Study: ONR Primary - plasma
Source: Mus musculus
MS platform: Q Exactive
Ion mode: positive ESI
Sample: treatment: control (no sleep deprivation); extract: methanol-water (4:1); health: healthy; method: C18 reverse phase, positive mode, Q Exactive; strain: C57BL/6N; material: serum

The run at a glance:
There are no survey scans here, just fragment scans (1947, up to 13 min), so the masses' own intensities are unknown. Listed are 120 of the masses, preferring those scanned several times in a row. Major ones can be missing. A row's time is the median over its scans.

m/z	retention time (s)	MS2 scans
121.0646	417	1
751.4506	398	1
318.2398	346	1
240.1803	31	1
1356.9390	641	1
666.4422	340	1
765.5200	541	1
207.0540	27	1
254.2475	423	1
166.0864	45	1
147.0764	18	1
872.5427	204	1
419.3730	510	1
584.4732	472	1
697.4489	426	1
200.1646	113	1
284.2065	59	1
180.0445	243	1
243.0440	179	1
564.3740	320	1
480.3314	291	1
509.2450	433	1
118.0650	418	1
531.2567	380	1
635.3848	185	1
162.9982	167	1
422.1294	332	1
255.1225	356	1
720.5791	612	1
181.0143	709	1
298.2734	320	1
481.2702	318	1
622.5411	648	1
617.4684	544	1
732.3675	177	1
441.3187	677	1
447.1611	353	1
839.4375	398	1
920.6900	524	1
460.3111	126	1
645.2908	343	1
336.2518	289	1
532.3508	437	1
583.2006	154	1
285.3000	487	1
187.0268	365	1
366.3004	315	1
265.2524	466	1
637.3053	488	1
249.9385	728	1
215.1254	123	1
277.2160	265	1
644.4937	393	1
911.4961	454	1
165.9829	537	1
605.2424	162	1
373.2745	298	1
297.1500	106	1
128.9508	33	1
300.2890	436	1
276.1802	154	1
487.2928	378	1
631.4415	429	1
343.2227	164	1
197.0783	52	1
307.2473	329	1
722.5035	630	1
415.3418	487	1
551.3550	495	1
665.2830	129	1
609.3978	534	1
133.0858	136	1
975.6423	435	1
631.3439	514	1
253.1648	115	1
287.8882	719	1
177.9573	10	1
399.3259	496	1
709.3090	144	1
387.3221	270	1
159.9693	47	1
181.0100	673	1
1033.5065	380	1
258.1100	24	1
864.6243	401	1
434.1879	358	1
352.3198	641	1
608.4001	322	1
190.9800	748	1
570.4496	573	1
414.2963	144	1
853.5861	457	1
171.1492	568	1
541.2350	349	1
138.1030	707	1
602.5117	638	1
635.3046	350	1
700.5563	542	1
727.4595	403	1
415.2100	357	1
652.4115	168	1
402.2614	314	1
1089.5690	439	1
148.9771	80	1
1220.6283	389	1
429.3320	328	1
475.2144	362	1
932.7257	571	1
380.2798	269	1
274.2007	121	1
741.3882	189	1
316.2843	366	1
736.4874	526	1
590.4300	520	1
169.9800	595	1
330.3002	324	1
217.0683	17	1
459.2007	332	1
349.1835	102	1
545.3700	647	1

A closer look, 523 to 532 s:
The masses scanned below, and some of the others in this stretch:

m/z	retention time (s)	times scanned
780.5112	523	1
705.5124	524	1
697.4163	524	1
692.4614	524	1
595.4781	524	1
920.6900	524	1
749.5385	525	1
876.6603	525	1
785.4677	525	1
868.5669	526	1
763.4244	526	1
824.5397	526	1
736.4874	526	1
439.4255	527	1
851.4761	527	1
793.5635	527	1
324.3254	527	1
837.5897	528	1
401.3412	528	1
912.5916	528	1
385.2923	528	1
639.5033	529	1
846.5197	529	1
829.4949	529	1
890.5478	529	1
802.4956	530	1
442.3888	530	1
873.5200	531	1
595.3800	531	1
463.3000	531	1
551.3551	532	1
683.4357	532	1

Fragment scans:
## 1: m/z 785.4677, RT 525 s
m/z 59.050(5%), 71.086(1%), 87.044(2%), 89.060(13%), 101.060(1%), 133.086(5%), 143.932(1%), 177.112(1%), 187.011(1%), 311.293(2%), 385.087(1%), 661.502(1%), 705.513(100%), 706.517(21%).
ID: Ion formula probably C36H74NaO14S+. This ion alone may not settle the call.
Annotated peaks: 705.513: C36H74NaO11+ | 89.060: C4H9O2+ | 59.050: C3H7O+

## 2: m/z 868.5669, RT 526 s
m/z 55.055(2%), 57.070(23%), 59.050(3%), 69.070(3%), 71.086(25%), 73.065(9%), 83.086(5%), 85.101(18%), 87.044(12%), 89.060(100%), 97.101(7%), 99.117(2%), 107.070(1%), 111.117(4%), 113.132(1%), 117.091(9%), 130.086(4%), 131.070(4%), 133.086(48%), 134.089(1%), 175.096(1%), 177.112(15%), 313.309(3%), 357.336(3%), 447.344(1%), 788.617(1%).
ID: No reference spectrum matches. No formula scored well. By mass alone: 117.091 C6H13O2+, 97.101 C7H13+, 89.060 C4H9O2+, 87.044 C4H7O2+, 85.101 C6H13+, 83.086 C6H11+, 73.065 C4H9O+, 71.086 C5H11+, 57.070 C4H9+.

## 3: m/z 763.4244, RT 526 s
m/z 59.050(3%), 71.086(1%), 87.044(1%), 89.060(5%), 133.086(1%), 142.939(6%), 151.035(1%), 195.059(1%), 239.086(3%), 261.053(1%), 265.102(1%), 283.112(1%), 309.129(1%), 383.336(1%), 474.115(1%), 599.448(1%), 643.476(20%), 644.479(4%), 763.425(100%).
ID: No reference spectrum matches. No formula scored well. By mass alone: 89.060 C4H9O2+, 71.086 C5H11+, 59.050 C3H7O+.

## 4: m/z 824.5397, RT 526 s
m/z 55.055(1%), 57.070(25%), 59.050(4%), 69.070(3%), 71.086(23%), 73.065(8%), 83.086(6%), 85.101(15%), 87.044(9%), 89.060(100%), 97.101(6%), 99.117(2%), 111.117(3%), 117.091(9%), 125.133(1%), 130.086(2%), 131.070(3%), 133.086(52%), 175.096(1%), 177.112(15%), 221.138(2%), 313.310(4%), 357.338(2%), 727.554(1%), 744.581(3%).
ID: Likely formula C38H78O15S ([M+NH4]+, ion C38H82NO15S+).
Annotated peaks: 313.310: C20H41O2+ | 177.112: C8H17O4+ | 117.091: C6H13O2+ | 97.101: C7H13+ | 89.060: C4H9O2+ | 87.044: C4H7O2+ | 85.101: C6H13+ | 83.086: C6H11+ | 73.065: C4H9O+ | 71.086: C5H11+ | 59.050: C3H7O+ | 57.070: C4H9+
Possible structures for C38H78O15S [M+NH4]+ (probability): CCCCCCCCCCCCCCCCOCCOCCOCCOCCOCCOCCOCCOCCOCCOCCOCCOS(=O)(=O)O (in silico), p=0.16 | something else, p=0.84

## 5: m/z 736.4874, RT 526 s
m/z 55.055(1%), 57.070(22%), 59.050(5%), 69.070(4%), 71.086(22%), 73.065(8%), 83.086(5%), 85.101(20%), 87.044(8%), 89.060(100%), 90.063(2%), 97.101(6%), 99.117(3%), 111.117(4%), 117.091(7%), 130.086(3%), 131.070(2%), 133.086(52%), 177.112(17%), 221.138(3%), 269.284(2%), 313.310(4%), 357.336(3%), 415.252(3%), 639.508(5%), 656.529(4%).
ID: Tentatively CCCCCCCCCCCCCCCCOCCOCCOCCOCCOCCOCCOCCOCCOCCOS(=O)(=O)O or a related isomer (C34H70O13S, [M+NH4]+).
Annotated peaks: 177.112: C8H17O4+ | 117.091: C6H13O2+ | 97.101: C7H13+ | 89.060: C4H9O2+ | 87.044: C4H7O2+ | 85.101: C6H13+ | 83.086: C6H11+ | 73.065: C4H9O+ | 71.086: C5H11+ | 59.050: C3H7O+ | 57.070: C4H9+

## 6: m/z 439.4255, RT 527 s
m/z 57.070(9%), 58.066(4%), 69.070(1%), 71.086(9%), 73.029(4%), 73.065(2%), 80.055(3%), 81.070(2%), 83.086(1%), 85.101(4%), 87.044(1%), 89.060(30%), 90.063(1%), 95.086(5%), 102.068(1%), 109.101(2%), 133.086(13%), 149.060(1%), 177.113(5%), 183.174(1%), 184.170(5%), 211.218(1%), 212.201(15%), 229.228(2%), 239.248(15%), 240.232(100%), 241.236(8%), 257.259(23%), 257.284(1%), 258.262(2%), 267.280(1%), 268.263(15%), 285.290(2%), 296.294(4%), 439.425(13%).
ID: Likely formula C27H54N2O2 ([M+H]+, ion C27H55N2O2+).
Annotated peaks: 439.425: C27H55N2O2+ (precursor) | 268.263: C17H34NO+ | 257.259: C15H33N2O+ | 240.232: C15H30NO+ | 239.248: C15H31N2+ | 212.201: C13H26NO+ | 184.170: C11H22NO+ | 95.086: C7H11+ | 85.101: C6H13+ | 71.086: C5H11+ | 57.070: C4H9+
Possible structures for C27H54N2O2 [M+H]+ (probability): N-[3-(dodecanoylamino)propyl]dodecanamide, CCCCCCCCCCCC(=O)NCCCNC(=O)CCCCCCCCCCC, p=0.43 | N-[2-(dodecanoylamino)propyl]dodecanamide, CCCCCCCCCCCC(=O)NCC(C)NC(=O)CCCCCCCCCCC, p=0.11 | something else, p=0.46

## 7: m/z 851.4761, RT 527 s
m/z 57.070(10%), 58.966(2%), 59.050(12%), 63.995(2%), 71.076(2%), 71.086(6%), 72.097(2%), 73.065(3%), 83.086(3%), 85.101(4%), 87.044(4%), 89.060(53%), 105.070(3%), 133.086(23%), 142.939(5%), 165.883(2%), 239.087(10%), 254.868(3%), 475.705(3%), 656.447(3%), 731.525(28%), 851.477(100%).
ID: Appears at about the same time as scan 4, and the two masses fit one molecule, C38H78O15S, as [M+NH4]+ there and [M+2Na-H]+ here. Without that clue: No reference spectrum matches. No formula scored well. By mass alone: 105.070 C8H9+, 89.060 C4H9O2+, 87.044 C4H7O2+, 85.101 C6H13+, 83.086 C6H11+, 73.065 C4H9O+, 71.086 C5H11+, 59.050 C3H7O+, 57.070 C4H9+.

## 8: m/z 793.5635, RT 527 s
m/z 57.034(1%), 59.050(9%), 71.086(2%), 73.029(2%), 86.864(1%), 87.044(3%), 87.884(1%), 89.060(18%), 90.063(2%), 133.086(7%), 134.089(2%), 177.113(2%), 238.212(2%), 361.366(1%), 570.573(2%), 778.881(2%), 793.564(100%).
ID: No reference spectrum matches. No formula scored well. By mass alone: 89.060 C4H9O2+, 87.044 C4H7O2+, 73.029 C3H5O2+, 71.086 C5H11+, 59.050 C3H7O+, 57.034 C3H5O+.

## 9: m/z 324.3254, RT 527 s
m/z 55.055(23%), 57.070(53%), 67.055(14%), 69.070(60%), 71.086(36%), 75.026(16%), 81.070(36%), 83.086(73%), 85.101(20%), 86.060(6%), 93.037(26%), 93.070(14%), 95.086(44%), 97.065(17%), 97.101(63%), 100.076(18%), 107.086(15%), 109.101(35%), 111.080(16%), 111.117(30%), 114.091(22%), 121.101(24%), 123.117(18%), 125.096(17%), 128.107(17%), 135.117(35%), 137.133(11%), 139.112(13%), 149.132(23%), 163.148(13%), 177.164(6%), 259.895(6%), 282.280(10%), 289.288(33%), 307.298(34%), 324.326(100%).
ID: Probably FA 21:1 amide, C21H41NO, as [M+H]+.
Annotated peaks: 324.326: C21H42NO+ (precursor) | 289.288: C21H37+ | 282.280: C18H36NO+ | 177.164: C13H21+ | 163.148: C12H19+ | 149.132: C11H17+ | 139.112: C9H15O+ | 137.133: C10H17+ | 135.117: C10H15+ | 128.107: C7H14NO+ | 125.096: C8H13O+ | 123.117: C9H15+ | 121.101: C9H13+ | 114.091: C6H12NO+ | 111.117: C8H15+ | 111.080: C7H11O+ | 109.101: C8H13+ | 107.086: C8H11+ | 100.076: C5H10NO+ | 97.101: C7H13+ | 97.065: C6H9O+ | 95.086: C7H11+ | 93.070: C7H9+ | 86.060: C4H8NO+ | 85.101: C6H13+ | 83.086: C6H11+ | 81.070: C6H9+ | 71.086: C5H11+ | 69.070: C5H9+ | 67.055: C5H7+ | 57.070: C4H9+ | 55.055: C4H7+

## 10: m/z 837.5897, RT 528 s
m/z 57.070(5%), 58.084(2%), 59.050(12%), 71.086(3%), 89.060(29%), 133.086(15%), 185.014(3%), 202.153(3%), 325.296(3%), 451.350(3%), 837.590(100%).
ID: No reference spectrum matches. No formula scored well. By mass alone: 89.060 C4H9O2+, 71.086 C5H11+, 59.050 C3H7O+, 57.070 C4H9+.

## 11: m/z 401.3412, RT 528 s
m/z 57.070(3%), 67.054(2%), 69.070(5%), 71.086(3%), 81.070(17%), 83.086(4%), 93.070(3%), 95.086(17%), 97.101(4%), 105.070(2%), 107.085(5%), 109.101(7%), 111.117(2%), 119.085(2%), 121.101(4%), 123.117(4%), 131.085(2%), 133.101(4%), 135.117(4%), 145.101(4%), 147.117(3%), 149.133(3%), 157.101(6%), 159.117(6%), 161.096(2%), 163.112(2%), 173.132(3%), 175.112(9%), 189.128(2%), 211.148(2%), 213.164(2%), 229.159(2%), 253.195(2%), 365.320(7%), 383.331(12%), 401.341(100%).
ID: C27H44O2, seen as [M+H]+. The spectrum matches 7-Oxocholesterol, CC(C)CCCC(C)C1CCC2C3C(=O)C=C4CC(O)CCC4(C)C3CCC12C (MSI level 2). No standard was run, so an isomer is possible.
Annotated peaks: 401.341: C27H45O2+ (precursor) | 383.331: C27H43O+ | 365.320: C27H41+ | 229.159: C16H21O+ | 213.164: C16H21+ | 211.148: C16H19+ | 189.128: C13H17O+ | 175.112: C12H15O+ | 173.132: C13H17+ | 163.112: C11H15O+ | 161.096: C11H13O+ | 159.117: C12H15+ | 157.101: C12H13+ | 149.133: C11H17+ | 147.117: C11H15+ | 145.101: C11H13+ | 135.117: C10H15+ | 131.085: C10H11+ | 123.117: C9H15+ | 121.101: C9H13+ | 119.085: C9H11+ | 109.101: C8H13+ | 107.085: C8H11+ | 105.070: C8H9+ | 95.086: C7H11+ | 93.070: C7H9+ | 83.086: C6H11+ | 81.070: C6H9+ | 69.070: C5H9+ | 67.054: C5H7+ | 57.070: C4H9+

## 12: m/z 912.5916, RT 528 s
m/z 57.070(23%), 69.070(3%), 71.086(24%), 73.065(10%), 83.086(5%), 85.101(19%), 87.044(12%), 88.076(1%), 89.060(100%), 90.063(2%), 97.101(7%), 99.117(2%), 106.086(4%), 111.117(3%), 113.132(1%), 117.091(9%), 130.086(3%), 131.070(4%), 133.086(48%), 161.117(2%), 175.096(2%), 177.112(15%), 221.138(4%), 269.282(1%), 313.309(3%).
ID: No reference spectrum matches. No formula scored well. By mass alone: 117.091 C6H13O2+, 97.101 C7H13+, 89.060 C4H9O2+, 87.044 C4H7O2+, 85.101 C6H13+, 83.086 C6H11+, 73.065 C4H9O+, 71.086 C5H11+, 57.070 C4H9+.

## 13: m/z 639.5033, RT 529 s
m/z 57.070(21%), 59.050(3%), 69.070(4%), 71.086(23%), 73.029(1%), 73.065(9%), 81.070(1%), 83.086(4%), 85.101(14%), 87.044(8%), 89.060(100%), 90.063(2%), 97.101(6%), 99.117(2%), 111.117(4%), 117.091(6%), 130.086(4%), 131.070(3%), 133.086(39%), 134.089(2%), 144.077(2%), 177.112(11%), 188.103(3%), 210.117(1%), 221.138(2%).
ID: Tentatively CCCCCCCCCCCCCCCCOCCOCCOCCOCCOCCOCCOCCOCCOCCO or a related isomer (C34H70O10, [M+H]+). Likely class: Organooxygen compounds.
Annotated peaks: 117.091: C6H13O2+ | 97.101: C7H13+ | 87.044: C4H7O2+ | 85.101: C6H13+ | 83.086: C6H11+ | 73.065: C4H9O+ | 71.086: C5H11+ | 57.070: C4H9+

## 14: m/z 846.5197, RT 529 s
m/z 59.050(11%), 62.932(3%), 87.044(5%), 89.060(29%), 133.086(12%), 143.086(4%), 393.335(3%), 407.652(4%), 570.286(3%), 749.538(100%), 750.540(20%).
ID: Ion formula probably C38H81NNaO15S+. This ion alone may not settle the call.
Annotated peaks: 749.538: C38H78NaO12+ | 89.060: C4H9O2+ | 87.044: C4H7O2+ | 59.050: C3H7O+

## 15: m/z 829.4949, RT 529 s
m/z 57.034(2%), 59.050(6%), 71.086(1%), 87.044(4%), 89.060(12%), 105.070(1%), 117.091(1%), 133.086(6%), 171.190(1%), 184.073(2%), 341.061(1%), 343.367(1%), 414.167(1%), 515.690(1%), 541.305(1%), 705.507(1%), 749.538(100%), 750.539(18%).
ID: Appears at about the same time as scan 4, and the two masses fit one molecule, C38H78O15S, as [M+NH4]+ there and [M+Na]+ here. The ion is then C38H78NaO15S+.
Annotated peaks: 749.538: C38H78NaO12+ | 89.060: C4H9O2+ | 87.044: C4H7O2+ | 59.050: C3H7O+

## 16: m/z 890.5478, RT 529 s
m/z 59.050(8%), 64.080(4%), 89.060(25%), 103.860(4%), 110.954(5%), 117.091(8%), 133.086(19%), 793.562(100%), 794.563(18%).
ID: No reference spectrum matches. No formula scored well. By mass alone: 89.060 C4H9O2+, 59.050 C3H7O+.

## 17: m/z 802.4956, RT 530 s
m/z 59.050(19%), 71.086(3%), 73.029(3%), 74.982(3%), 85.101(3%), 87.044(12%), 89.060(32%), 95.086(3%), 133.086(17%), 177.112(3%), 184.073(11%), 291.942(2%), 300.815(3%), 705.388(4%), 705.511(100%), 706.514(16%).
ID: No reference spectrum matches. No formula scored well. By mass alone: 89.060 C4H9O2+, 87.044 C4H7O2+, 59.050 C3H7O+.

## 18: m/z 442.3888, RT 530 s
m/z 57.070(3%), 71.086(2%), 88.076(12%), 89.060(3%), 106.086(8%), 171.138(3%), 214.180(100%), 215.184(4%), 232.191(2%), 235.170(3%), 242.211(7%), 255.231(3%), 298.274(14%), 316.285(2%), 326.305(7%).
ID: Composition C26H52NO4+; not identified further.
Annotated peaks: 326.305: C20H40NO2+ | 298.274: C18H36NO2+ | 242.211: C14H28NO2+ | 214.180: C12H24NO2+ | 106.086: C4H12NO2+ | 88.076: C4H10NO+

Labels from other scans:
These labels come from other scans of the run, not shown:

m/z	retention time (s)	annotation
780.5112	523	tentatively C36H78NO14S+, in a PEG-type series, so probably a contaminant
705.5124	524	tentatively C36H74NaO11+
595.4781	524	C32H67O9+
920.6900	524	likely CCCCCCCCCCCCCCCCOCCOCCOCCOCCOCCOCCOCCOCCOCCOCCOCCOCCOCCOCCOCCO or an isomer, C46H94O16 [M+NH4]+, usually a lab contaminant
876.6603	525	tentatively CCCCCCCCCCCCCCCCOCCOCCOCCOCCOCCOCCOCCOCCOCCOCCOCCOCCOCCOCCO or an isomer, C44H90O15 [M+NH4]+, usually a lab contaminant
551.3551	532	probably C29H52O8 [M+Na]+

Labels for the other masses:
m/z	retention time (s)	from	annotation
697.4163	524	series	probably an ethoxylated polymer, one of a series with steps of C2H4O
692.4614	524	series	probably an ethoxylated polymer, one of a series with steps of C2H4O
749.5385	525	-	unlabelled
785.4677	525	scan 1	tentatively C36H74NaO14S+, in a PEG-type series, so probably a contaminant
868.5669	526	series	probably an ethoxylated polymer, one of a series with steps of C2H4O
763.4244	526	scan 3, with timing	probably [M+2Na-H]+ of the molecule that gives 736.4874 (C34H70O13S), usually a lab contaminant
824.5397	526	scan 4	probably C38H78O15S [M+NH4]+, in a PEG-type series, so probably a contaminant
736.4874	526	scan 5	tentatively CCCCCCCCCCCCCCCCOCCOCCOCCOCCOCCOCCOCCOCCOCCOS(=O)(=O)O or an isomer, C34H70O13S [M+NH4]+, usually a lab contaminant
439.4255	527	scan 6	probably C27H54N2O2 [M+H]+
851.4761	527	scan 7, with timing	probably [M+2Na-H]+ of the molecule that gives 824.5397 (C38H78O15S), in a PEG-type series, so probably a contaminant
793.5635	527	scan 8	unlabelled
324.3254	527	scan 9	likely FA 21:1 amide, C21H41NO [M+H]+
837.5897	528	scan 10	unlabelled
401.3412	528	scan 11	putatively 7-Oxocholesterol, C27H44O2 [M+H]+
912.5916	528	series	probably an ethoxylated polymer, one of a series with steps of C2H4O
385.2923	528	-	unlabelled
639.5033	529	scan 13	tentatively CCCCCCCCCCCCCCCCOCCOCCOCCOCCOCCOCCOCCOCCOCCO or an isomer, C34H70O10 [M+H]+, usually a lab contaminant
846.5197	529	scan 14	tentatively C38H81NNaO15S+
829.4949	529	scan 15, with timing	probably [M+Na]+ of the molecule that gives 824.5397 (C38H78O15S), in a PEG-type series, so probably a contaminant
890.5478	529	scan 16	unlabelled
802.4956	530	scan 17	unlabelled
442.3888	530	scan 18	C26H52NO4+
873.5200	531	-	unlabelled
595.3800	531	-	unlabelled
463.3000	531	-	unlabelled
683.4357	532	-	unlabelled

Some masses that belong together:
- At 526 s, 3 masses probably come from one molecule, C38H78O15S, in a PEG-type series, so probably a contaminant: 824.5397 [M+NH4]+, 829.4949 [M+Na]+ and 851.4761 [M+2Na-H]+.
- At 526 s, 2 masses probably come from one molecule, tentatively CCCCCCCCCCCCCCCCOCCOCCOCCOCCOCCOCCOCCOCCOCCOS(=O)(=O)O or an isomer (C34H70O13S), usually a lab contaminant: 736.4874 [M+NH4]+ and 763.4244 [M+2Na-H]+.